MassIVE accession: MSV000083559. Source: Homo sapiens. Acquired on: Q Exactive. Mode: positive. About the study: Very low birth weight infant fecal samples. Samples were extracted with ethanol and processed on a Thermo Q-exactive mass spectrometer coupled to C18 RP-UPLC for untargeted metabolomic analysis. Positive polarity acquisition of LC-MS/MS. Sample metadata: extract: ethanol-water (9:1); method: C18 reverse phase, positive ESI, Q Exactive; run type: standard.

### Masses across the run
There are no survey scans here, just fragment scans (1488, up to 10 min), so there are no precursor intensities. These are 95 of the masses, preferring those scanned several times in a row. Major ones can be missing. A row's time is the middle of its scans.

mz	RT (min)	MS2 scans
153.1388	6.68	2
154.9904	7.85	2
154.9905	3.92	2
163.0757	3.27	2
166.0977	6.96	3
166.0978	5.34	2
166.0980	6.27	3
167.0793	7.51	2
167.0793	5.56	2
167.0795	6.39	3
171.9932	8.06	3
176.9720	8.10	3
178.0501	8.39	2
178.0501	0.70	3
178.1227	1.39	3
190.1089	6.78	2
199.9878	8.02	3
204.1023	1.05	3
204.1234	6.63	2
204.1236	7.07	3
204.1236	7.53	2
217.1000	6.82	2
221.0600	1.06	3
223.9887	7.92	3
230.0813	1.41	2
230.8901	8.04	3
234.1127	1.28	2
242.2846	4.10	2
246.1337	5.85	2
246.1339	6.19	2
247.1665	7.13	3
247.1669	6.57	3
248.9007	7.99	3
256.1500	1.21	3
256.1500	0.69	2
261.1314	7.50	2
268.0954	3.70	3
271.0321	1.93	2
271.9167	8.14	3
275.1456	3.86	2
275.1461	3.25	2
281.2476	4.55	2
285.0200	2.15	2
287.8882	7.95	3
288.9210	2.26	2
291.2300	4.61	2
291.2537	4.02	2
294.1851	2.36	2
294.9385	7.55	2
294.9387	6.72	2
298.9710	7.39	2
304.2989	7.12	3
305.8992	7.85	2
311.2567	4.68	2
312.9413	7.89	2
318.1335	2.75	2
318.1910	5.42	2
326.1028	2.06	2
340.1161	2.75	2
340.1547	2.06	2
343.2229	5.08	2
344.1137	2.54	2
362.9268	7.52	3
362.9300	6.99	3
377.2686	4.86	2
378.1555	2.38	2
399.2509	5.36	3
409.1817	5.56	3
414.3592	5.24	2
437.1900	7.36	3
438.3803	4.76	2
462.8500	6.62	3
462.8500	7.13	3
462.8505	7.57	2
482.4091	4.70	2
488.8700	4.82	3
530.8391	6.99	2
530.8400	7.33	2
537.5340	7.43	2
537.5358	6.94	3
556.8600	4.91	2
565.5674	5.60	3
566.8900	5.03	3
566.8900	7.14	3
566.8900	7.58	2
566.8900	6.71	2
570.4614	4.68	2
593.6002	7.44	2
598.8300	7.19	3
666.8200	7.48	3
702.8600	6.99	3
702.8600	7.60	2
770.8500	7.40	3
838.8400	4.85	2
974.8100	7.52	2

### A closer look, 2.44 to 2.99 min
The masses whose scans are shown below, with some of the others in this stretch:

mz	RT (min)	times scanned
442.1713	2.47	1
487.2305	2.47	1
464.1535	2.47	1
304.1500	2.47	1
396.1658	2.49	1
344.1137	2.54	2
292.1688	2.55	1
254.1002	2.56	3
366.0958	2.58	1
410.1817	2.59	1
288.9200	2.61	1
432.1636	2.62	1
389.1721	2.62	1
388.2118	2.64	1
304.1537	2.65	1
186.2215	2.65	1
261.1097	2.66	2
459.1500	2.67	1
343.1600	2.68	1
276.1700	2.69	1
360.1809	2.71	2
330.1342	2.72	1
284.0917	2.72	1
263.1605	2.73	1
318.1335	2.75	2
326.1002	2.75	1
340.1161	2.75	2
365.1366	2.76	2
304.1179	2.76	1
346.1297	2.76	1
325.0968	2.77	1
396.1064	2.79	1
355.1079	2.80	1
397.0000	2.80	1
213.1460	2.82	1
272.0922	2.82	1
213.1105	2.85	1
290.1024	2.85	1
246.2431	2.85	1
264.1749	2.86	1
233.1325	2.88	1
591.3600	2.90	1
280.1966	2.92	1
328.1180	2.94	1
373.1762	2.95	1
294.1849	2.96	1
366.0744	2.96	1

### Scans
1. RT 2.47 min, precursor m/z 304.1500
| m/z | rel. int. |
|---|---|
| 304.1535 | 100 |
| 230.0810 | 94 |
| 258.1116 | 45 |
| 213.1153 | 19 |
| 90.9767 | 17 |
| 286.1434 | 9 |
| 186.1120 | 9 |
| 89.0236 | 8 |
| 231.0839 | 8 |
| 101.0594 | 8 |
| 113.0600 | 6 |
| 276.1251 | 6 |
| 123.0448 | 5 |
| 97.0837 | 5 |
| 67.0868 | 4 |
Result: Small ions: 123.0448 C7H7O2+, 89.0236 C3H5O3+.

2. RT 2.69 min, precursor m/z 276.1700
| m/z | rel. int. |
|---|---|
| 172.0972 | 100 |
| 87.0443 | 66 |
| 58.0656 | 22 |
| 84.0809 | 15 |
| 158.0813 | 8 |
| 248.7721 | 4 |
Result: Small ions: 87.0443 C4H7O2+, 84.0809 C5H10N+, 58.0656 C3H8N+. Possible markers: 84.0809 (lysine or pipecolate immonium).

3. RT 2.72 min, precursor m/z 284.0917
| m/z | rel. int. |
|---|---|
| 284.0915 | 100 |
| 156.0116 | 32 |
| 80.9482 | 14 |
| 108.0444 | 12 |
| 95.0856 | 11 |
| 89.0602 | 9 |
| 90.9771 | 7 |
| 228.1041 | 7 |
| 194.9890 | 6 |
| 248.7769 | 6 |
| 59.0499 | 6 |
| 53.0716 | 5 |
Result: Small ions: 89.0602 C4H9O2+, 59.0499 C3H7O+. Possible markers: 89.0602 (polyethylene glycol unit).

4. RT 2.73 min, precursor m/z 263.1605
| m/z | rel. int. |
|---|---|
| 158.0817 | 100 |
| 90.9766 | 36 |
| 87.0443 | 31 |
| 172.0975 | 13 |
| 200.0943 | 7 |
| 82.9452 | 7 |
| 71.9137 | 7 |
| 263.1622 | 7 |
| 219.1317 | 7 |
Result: Neutral losses: C3H9NO2 to 172.0975. Tentative composition C11H23N2O5+. Confidence 0.80.
Ranked candidates:
- NCCOCCOCCNC(=O)CCCC(=O)O as [M+H]+ (6%)
- 2-(butanoylamino)-5-ethoxy-5-oxopentanoic acid, CCCC(=O)NC(CCC(=O)OCC)C(=O)O as [M+NH4]+ (6%)
- none of these (88%)

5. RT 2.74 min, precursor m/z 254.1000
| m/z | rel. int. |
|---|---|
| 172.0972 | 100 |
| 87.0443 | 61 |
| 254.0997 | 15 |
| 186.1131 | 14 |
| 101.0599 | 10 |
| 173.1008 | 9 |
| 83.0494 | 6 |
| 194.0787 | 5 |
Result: Tentatively 2-[acetyl(2-acetyloxyethyl)amino]ethyl acetate, CC(=O)OCCN(CCOC(C)=O)C(C)=O (C10H17NO5, [M+Na]+). Confidence 0.64. Class: Carboxylic acids and derivatives.
Ranked candidates for C10H17NO5 [M+Na]+:
- 2-[acetyl(2-acetyloxyethyl)amino]ethyl acetate, CC(=O)OCCN(CCOC(C)=O)C(C)=O (64%)
- none of these (36%)

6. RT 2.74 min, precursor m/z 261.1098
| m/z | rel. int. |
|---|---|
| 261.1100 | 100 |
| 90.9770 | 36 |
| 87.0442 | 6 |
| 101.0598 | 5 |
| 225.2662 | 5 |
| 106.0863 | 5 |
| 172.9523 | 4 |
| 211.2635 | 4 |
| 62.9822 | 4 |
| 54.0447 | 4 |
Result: Composition C13H18NaO4+; not identified further. This ion alone may not settle the call.

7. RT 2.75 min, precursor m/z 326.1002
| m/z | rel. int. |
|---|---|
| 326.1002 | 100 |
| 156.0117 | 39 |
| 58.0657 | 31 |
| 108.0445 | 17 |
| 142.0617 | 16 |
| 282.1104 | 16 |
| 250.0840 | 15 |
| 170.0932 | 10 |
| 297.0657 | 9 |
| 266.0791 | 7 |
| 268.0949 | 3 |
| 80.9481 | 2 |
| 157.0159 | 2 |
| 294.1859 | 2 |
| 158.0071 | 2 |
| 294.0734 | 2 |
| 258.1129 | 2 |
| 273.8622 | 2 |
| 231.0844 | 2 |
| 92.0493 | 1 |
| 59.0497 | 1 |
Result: Neutral losses: CO2 to 282.1104, C2H4O2 to 266.0791. Ion C16H17NNaO5+, likely [M+Na]+ of C16H17NO5; structure open. This ion alone may not settle the call. Confidence 0.84.

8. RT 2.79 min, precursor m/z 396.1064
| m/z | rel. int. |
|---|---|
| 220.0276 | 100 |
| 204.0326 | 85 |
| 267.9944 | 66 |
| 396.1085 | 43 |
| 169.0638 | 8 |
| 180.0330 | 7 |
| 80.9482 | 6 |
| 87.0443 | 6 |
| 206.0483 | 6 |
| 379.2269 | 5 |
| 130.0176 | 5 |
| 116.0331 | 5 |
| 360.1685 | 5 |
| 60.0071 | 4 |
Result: Tentative composition C19H19NNaO7+. This ion alone may not settle the call. Some main peaks are unassigned, so the spectrum may be mixed.

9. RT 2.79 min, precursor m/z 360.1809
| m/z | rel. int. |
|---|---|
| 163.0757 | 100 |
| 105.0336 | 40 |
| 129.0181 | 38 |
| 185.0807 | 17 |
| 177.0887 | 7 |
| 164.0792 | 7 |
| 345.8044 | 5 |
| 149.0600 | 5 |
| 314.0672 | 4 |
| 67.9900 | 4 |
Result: Peaks explained: 163.0757 C10H11O2+, 129.0181 C5H5O4+, 105.0336 C7H5O+. Ion C20H26NO5+, likely [M+NH4]+ of C20H22O5; structure open. Confidence 0.94. Class: Benzene and substituted derivatives.

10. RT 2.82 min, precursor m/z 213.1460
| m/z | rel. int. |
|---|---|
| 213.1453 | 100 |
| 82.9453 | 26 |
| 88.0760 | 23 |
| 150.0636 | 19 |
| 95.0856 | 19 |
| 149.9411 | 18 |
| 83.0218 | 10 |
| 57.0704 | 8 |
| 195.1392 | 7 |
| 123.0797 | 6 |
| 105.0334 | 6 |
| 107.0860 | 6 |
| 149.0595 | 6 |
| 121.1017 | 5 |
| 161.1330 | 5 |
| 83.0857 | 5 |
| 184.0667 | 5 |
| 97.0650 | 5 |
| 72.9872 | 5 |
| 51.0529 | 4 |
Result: Composition C10H22NaO3+; not identified further. This ion alone may not settle the call.

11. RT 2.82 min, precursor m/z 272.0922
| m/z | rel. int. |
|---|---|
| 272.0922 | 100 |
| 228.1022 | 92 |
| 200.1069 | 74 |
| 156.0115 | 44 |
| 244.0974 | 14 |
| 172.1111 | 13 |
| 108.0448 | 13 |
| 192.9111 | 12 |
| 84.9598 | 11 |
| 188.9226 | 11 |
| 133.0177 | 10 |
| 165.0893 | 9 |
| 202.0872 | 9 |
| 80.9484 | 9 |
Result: Neutral losses: CO to 244.0974, CO2 to 228.1022. Tentative composition C15H14NO4+. Confidence 0.53.

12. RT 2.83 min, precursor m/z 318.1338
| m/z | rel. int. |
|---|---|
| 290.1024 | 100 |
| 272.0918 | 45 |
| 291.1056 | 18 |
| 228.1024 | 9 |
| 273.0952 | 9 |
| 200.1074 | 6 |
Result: Neutral losses: C2H4 to 290.1024, C2H6O to 272.0918. Assigned ions: 290.1024 C15H16NO5+, 272.0918 C15H14NO4+. Ion C17H20NO5+, likely [M+H]+ of C17H19NO5; structure open. Confidence 0.88.

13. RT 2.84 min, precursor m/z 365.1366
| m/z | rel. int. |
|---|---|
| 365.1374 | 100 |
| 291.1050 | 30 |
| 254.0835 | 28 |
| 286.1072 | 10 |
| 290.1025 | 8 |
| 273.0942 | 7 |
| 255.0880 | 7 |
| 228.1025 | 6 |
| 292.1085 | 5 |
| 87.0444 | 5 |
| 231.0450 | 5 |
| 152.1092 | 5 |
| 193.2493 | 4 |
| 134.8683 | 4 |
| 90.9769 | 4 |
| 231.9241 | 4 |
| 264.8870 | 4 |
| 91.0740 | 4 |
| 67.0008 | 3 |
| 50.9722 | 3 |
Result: Tentative composition C20H22NaO5+. A better scan would help confirm this.

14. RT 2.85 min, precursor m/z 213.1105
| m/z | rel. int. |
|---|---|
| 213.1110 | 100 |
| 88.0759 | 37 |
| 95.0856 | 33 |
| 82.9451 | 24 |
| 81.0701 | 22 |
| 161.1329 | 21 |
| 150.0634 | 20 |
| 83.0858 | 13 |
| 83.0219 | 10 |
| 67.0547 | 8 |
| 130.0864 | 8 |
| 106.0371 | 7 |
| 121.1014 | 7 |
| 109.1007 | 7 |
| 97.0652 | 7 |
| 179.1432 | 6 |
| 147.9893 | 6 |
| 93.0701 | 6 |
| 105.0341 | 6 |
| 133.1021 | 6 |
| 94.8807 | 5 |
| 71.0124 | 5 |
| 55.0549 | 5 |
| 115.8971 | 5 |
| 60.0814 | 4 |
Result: Tentative composition C11H17O4+. A better scan would help confirm this.

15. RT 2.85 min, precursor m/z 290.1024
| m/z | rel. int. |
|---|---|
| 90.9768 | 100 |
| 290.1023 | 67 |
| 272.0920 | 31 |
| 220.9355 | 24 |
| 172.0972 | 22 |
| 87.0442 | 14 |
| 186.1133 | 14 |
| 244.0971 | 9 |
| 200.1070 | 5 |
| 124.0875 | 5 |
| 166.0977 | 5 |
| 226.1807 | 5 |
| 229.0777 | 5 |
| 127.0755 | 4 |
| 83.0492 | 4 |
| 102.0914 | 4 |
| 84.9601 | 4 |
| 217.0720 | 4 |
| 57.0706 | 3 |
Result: Neutral losses: H2O to 272.0920. Tentative composition C15H16NO5+.

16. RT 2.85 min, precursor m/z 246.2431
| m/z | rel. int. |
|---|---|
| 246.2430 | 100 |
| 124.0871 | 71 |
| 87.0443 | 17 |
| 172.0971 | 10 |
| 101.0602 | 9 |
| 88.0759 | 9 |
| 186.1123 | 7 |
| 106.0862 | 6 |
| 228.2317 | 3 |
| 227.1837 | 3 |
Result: Tentative composition C14H32NO2+. The call may need more than this one scan.

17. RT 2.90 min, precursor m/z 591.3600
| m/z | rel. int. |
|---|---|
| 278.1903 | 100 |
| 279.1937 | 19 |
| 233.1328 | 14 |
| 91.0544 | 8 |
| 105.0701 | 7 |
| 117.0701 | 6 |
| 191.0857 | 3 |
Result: Small ions: 117.0701 C9H9+, 105.0701 C8H9+, 91.0544 C7H7+.

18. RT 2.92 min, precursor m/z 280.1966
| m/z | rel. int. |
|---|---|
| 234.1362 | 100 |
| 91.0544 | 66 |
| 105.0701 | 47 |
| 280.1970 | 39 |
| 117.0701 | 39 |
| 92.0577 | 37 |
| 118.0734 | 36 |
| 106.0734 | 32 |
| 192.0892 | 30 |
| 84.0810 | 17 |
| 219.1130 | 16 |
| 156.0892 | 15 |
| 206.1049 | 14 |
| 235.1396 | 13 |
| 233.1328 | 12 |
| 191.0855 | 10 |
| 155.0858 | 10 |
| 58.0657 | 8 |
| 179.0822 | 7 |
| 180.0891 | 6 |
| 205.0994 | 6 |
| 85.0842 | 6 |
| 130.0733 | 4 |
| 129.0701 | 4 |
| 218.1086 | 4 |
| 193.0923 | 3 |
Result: Small ions: 58.0657 C3H8N+.

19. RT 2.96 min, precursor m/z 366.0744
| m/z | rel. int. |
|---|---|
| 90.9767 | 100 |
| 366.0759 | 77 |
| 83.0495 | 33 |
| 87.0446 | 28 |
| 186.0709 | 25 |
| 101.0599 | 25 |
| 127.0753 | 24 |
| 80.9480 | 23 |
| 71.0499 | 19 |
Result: Composition C18H17KNO5+; not identified further. This ion alone may not settle the call.

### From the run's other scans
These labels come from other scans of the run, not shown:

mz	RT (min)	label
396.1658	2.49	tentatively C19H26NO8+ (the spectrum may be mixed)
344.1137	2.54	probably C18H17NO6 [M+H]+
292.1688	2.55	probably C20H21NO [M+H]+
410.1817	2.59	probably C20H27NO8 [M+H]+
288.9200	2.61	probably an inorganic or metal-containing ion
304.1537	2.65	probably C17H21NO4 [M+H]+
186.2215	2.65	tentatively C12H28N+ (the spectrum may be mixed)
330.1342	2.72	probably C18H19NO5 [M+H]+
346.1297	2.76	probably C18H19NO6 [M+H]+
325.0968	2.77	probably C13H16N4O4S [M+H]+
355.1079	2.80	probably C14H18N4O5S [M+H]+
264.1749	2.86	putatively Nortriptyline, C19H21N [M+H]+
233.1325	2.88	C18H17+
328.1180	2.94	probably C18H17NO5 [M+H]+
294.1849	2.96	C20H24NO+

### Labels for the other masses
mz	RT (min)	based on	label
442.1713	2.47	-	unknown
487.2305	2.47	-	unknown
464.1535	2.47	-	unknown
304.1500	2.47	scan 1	unknown
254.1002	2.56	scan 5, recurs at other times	tentatively 2-[acetyl(2-acetyloxyethyl)amino]ethyl acetate, C10H17NO5 [M+Na]+, usually a lab contaminant (perhaps background, or a peak's tail)
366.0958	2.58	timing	probably [M+Na]+ of the molecule that gives 344.1137 (C18H17NO6)
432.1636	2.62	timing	probably [M+Na]+ of the molecule that gives 410.1817 (C20H27NO8)
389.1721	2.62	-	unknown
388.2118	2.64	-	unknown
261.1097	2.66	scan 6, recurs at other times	probably C13H18NaO4+ (perhaps background, or a peak's tail)
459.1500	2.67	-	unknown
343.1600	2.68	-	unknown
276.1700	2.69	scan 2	unknown
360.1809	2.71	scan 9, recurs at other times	probably C20H22O5 [M+NH4]+ (perhaps background, or a peak's tail)
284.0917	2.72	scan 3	unknown
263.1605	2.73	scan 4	tentatively C11H23N2O5+
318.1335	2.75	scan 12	probably C17H19NO5 [M+H]+
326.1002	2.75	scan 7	probably C16H17NO5 [M+Na]+
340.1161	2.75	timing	probably [M+Na]+ of the molecule that gives 318.1335 (C17H19NO5)
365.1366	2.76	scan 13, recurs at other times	tentatively C20H22NaO5+ (perhaps background, or a peak's tail)
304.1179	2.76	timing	probably [M+H]+ of the molecule that gives 326.1002 (C16H17NO5)
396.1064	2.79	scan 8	tentatively C19H19NNaO7+ (the spectrum may be mixed)
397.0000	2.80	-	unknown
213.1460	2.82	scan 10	probably C10H22NaO3+
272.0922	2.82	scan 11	tentatively C15H14NO4+
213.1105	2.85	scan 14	tentatively C11H17O4+
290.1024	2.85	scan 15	tentatively C15H16NO5+
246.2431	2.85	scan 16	tentatively C14H32NO2+
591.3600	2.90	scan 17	unknown
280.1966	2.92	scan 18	unknown
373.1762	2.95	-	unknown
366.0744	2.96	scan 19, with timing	probably [M+K]+ of the molecule that gives 328.1180 (C18H17NO5)

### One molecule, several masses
- At 2.54 min, 2 masses probably come from one molecule, C18H17NO6: 344.1137 [M+H]+ and 366.0958 [M+Na]+.
- At 2.59 min, 2 masses probably come from one molecule, C20H27NO8: 410.1817 [M+H]+ and 432.1636 [M+Na]+.
- At 2.75 min, 2 masses probably come from one molecule, C17H19NO5: 318.1335 [M+H]+ and 340.1161 [M+Na]+.
- At 2.75 min, 2 masses probably come from one molecule, C16H17NO5: 326.1002 [M+Na]+ and 304.1179 [M+H]+.
- At 2.94 min, 2 masses probably come from one molecule, C18H17NO5: 328.1180 [M+H]+ and 366.0744 [M+K]+.